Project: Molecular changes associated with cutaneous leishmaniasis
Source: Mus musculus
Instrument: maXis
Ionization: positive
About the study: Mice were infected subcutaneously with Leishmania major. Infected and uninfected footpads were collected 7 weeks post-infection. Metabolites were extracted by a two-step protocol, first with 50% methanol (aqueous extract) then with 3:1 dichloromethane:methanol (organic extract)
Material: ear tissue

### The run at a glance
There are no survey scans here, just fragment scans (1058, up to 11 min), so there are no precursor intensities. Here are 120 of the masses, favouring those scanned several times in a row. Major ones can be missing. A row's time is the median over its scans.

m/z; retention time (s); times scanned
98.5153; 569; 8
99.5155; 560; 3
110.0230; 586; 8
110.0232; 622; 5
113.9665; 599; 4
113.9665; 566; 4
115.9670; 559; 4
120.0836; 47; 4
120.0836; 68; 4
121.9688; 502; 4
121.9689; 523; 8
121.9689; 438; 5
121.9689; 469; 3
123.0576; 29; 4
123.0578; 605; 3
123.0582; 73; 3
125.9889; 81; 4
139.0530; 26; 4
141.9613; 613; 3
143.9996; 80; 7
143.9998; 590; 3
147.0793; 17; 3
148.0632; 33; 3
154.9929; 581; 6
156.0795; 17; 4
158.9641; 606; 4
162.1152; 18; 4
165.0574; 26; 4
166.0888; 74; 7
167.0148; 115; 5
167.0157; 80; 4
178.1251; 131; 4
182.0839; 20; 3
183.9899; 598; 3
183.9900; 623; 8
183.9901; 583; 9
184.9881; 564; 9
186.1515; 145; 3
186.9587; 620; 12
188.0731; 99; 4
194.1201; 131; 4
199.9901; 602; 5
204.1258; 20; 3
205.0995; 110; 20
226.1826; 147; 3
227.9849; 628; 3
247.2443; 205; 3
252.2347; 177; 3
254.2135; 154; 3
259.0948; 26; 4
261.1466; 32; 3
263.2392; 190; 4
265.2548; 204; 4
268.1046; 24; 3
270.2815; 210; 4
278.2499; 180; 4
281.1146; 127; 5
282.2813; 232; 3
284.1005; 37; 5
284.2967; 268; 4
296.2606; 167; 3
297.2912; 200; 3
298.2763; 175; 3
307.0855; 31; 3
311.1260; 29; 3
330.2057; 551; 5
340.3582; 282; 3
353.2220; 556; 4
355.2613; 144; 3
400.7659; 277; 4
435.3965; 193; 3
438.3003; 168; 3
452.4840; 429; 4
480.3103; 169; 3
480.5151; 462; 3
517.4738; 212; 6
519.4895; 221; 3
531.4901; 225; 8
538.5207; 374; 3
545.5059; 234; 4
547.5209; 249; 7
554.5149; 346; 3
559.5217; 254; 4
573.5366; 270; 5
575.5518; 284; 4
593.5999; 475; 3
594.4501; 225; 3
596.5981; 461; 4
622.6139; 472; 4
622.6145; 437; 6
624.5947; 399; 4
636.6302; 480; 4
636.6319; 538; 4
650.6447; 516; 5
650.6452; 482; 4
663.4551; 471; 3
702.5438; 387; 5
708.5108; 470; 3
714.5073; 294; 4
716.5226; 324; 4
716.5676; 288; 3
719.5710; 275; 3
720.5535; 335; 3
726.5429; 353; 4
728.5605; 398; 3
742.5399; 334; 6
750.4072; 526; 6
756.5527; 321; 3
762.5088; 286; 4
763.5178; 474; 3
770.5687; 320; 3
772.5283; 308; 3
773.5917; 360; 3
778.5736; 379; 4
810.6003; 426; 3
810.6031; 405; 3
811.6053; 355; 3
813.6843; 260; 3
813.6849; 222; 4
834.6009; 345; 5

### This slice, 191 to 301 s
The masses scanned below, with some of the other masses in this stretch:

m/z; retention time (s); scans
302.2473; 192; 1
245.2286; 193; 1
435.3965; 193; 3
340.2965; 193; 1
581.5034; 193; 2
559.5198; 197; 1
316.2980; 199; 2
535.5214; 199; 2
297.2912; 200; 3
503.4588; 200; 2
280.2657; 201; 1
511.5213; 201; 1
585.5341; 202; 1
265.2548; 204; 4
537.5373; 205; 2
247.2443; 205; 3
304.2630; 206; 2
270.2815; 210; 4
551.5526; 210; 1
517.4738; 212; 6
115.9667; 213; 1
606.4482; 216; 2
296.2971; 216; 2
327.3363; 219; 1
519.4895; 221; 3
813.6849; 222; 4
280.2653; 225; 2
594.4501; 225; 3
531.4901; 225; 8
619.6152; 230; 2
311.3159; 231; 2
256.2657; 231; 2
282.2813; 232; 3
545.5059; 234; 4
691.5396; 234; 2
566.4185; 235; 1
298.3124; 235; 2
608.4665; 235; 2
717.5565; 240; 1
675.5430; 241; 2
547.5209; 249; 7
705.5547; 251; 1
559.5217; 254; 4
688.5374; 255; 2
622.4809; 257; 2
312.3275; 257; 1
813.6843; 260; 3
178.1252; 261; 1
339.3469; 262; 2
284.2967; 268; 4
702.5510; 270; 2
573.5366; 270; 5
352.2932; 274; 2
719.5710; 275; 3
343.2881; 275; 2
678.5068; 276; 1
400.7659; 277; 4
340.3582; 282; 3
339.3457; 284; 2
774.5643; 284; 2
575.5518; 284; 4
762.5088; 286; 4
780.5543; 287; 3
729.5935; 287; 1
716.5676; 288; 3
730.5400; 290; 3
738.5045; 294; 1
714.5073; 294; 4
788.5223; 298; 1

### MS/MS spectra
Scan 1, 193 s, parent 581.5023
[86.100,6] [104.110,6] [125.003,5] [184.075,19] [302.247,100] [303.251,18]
Ion formula C36H66N2NaO2+; adduct and structure open.

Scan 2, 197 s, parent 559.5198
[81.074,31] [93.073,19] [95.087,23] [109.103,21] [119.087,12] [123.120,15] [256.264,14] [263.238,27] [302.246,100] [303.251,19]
Ion formula C36H67N2O2+; adduct and structure open. This ion alone may not settle the call.

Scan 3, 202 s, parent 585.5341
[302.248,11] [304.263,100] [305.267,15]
Ion formula C36H70N2NaO2+; adduct and structure open.

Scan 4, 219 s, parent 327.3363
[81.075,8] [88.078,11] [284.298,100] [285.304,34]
Ion C20H43N2O+, likely [M+H]+ of C20H42N2O; structure open. Much of the strong signal is not assigned to this ion.

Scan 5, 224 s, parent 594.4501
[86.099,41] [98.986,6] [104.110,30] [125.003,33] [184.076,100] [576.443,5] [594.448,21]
Ion C31H65NO7P+, likely [M+H]+ of C31H64NO7P; structure open. Class: Glycerophospholipids.

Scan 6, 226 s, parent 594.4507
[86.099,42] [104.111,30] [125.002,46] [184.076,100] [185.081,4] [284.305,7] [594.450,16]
Ion C31H65NO7P+, likely [M+H]+ of C31H64NO7P; structure open. Class: Glycerophospholipids.

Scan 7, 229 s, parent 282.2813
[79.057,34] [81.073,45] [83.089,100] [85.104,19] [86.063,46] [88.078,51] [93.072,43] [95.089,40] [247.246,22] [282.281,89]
Neutral losses: H2O + NH3 to 247.246. Ion formula probably C18H36NO+. This scan alone may not settle the call. Much of the strong signal is not assigned to this ion.

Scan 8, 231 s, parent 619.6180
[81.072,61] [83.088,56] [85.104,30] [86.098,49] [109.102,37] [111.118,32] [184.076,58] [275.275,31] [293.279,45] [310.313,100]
Possibly a dimer of the ion at 310.313. Small ions: 111.118 C8H15+, 109.102 C8H13+, 86.098 C5H12N+. Formula: undetermined. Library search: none.

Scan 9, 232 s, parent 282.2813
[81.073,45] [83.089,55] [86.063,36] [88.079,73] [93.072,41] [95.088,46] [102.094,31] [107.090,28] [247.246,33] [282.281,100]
Neutral losses: H2O + NH3 to 247.246. Ion formula probably C18H36NO+. This scan alone may not settle the call. Much of the strong signal is not assigned to this ion.

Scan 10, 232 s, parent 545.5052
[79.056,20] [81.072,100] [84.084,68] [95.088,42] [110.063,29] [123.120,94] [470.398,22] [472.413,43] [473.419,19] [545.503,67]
Formula: undetermined. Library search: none.

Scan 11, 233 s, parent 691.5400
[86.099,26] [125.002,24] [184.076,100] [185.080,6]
Ion formula probably C37H76N2O7P+.

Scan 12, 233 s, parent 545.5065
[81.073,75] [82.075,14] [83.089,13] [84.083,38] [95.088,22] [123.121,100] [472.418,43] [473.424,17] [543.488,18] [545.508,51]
Formula: undetermined. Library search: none.

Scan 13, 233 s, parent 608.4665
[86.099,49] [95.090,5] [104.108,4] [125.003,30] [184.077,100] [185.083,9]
Assigned product ions: 184.077 C12H10NO+, 104.108 C5H14NO+. Ion C32H67NO7P+, likely [M+H]+ of C32H66NO7P; structure open. Class: Glycerophospholipids.

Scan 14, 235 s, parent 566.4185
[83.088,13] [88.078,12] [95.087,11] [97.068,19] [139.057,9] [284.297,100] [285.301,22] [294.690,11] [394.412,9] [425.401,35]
Fragment formulas: 425.401 C27H53O3+, 284.297 C18H38NO+, 95.087 C7H11+. Formula only (level 4): ion C29H61NO7P+; adduct uncertain.

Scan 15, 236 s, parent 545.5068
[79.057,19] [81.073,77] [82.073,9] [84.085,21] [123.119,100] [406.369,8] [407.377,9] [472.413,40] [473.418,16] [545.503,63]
Formula: undetermined. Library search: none.

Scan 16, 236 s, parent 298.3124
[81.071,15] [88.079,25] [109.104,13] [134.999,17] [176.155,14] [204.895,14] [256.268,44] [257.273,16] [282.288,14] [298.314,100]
Ion formula probably C19H40NO+. This scan alone may not settle the call. Much of the strong signal is not assigned to this ion.

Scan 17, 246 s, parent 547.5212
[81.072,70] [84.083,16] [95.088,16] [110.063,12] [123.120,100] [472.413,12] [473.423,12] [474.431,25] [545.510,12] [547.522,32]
Ion formula probably C35H67N2O2+. Much of the strong signal is not assigned to this ion.

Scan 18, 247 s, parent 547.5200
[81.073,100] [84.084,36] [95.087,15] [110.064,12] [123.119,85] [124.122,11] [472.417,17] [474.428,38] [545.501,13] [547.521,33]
Ion formula probably C35H67N2O2+. Much of the strong signal is not assigned to this ion.

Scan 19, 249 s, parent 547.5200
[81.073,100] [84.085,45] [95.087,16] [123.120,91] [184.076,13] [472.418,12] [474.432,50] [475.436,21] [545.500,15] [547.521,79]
Ion formula probably C35H67N2O2+. Much of the strong signal is not assigned to this ion.

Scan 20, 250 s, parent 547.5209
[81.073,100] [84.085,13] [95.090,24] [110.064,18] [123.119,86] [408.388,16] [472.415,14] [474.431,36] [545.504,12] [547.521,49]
Ion formula probably C35H67N2O2+. Much of the strong signal is not assigned to this ion.

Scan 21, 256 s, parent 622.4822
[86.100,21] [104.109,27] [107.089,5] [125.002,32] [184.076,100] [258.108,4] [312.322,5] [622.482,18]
Lipid PC O-25:0 (C33H68NO7P, [M+H]+); chains and positions are not fixed.

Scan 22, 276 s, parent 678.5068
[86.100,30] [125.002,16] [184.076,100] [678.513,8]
Ion C36H73NO8P+, likely [M+H]+ of C36H72NO8P; structure open. Class: Glycerophospholipids.

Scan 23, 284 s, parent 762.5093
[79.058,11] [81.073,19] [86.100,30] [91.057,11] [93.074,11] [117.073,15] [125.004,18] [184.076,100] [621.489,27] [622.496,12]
Neutral losses: C2H8NO4P to 621.489. Ion formula C43H73NO8P+; adduct and structure open. Class: Glycerophospholipids. This scan alone may not settle the call.

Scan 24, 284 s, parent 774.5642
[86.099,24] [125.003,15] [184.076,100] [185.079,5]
Ion formula C42H81NO9P+; adduct and structure open. Class: Glycerophospholipids.

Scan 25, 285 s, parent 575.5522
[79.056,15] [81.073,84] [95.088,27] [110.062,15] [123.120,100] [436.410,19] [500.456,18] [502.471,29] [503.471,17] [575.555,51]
Small ions: 110.062 C6H8NO+, 79.056 C6H7+. Formula: undetermined. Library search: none.

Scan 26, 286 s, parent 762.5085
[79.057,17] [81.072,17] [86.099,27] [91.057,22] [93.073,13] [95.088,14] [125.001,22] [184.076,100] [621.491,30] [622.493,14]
Neutral losses: C2H8NO4P to 621.491. Ion formula C43H73NO8P+; adduct and structure open. Class: Glycerophospholipids. This scan alone may not settle the call.

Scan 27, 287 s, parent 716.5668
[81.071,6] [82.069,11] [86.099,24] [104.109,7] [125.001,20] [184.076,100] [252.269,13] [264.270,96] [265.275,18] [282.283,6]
Small ions: 81.071 C6H9+. Formula: undetermined. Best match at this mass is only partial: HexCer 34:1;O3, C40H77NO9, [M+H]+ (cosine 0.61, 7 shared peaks).

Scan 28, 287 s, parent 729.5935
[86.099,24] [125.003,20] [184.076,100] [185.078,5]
Lipid: SM 36:2;O2 (C41H81N2O6P, [M+H]+). Sum composition; the individual chains are not resolved.

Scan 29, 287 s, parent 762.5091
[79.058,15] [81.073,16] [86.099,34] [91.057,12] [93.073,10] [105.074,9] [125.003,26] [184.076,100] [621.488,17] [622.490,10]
Neutral losses: C2H8NO4P to 621.488. Ion formula C43H73NO8P+; adduct and structure open. Class: Glycerophospholipids. This scan alone may not settle the call.

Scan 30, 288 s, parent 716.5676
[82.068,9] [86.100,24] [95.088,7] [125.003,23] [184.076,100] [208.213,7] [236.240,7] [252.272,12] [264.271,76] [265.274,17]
Candidate ion formulas, none certain: C40H78NO9+, score 0.27. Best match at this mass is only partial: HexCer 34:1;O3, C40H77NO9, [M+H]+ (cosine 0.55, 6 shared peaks).

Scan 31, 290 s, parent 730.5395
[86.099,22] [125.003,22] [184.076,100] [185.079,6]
Level 3: PC 32:2 | C40H76NO8P | [M+H]+. Only the total of carbons and double bonds is known.

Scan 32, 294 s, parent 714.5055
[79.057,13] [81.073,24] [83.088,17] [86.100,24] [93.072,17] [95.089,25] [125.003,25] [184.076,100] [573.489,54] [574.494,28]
Peaks explained: 574.494 C33H69NO4P+, 573.489 C37H65O4+, 184.076 C12H10NO+. Ion formula C39H73NO8P+; adduct and structure open. Class: Glycerophospholipids.

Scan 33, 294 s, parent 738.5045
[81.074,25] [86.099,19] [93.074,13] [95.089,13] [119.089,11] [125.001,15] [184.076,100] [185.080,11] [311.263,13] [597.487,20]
Ion formula C41H73NO8P+; adduct and structure open. Class: Glycerophospholipids.

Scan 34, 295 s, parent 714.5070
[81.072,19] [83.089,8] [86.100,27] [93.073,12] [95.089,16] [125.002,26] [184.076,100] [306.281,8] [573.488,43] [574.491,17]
Neutral losses: C2H8NO4P to 573.488. Assigned ions: 573.488 C37H65O4+, 306.281 C20H36NO+, 184.076 C12H10NO+. Ion formula probably C39H73NO8P+.

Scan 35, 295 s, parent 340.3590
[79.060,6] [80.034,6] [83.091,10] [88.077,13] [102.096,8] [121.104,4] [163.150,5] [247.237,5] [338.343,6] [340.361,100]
Ion formula probably C22H46NO+. This scan alone may not settle the call.

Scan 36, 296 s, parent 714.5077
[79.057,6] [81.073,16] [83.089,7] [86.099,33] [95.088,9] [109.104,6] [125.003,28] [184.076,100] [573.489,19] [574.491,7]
Neutral losses: C2H8NO4P to 573.489. Ion formula probably C39H73NO8P+.

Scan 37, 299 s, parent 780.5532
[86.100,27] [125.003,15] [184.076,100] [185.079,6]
Ion C44H79NO8P+, likely [M+H]+ of C44H78NO8P; structure open. Class: Glycerophospholipids.

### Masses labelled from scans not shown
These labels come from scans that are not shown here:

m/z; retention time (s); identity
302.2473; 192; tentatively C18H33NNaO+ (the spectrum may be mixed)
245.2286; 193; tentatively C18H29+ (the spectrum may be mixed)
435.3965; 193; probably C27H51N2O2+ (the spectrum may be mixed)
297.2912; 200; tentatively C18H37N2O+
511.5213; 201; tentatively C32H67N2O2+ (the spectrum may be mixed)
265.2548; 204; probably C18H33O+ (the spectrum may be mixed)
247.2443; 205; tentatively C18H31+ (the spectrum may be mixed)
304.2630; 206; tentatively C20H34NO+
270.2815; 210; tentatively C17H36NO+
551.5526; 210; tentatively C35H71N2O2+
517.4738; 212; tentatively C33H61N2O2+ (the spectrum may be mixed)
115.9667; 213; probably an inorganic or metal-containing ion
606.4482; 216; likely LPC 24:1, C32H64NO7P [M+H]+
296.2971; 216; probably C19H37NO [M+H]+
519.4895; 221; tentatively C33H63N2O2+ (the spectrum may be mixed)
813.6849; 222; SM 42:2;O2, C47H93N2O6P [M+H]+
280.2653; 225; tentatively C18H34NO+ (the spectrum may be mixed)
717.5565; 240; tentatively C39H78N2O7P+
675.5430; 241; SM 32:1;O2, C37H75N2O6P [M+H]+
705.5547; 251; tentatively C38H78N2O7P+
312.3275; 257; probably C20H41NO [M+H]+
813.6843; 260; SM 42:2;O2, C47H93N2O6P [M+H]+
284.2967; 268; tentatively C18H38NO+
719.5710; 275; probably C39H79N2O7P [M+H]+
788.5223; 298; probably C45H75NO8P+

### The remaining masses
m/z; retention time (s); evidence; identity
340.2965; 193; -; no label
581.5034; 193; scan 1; C36H66N2NaO2+
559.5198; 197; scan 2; probably C36H67N2O2+
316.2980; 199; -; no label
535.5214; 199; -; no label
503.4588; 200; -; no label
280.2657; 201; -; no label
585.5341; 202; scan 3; C36H70N2NaO2+
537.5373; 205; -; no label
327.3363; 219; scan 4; probably C20H42N2O [M+H]+ (the spectrum may be mixed)
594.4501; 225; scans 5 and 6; probably C31H64NO7P [M+H]+
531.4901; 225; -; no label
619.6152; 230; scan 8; no label
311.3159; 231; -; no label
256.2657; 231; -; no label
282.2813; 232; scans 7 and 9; tentatively C18H36NO+ (the spectrum may be mixed)
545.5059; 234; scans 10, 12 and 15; no label
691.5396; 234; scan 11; tentatively C37H76N2O7P+
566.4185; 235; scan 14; C29H61NO7P+
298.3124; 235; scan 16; tentatively C19H40NO+ (the spectrum may be mixed)
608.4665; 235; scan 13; probably C32H66NO7P [M+H]+
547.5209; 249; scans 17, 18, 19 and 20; tentatively C35H67N2O2+ (the spectrum may be mixed)
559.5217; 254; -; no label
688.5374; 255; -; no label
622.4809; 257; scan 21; PC O-25:0, C33H68NO7P [M+H]+
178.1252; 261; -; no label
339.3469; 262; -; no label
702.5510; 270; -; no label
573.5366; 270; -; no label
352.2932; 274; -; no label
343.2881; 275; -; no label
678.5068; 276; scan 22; probably C36H72NO8P [M+H]+
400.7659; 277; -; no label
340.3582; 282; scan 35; tentatively C22H46NO+
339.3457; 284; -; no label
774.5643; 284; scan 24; C42H81NO9P+
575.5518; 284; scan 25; no label
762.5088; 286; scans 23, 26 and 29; probably C43H73NO8P+
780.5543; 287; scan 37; probably C44H78NO8P [M+H]+
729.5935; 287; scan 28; SM 36:2;O2, C41H81N2O6P [M+H]+
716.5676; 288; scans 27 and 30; no label
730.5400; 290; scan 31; PC 32:2, C40H76NO8P [M+H]+
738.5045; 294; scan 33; C41H73NO8P+
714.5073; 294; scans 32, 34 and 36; C39H73NO8P+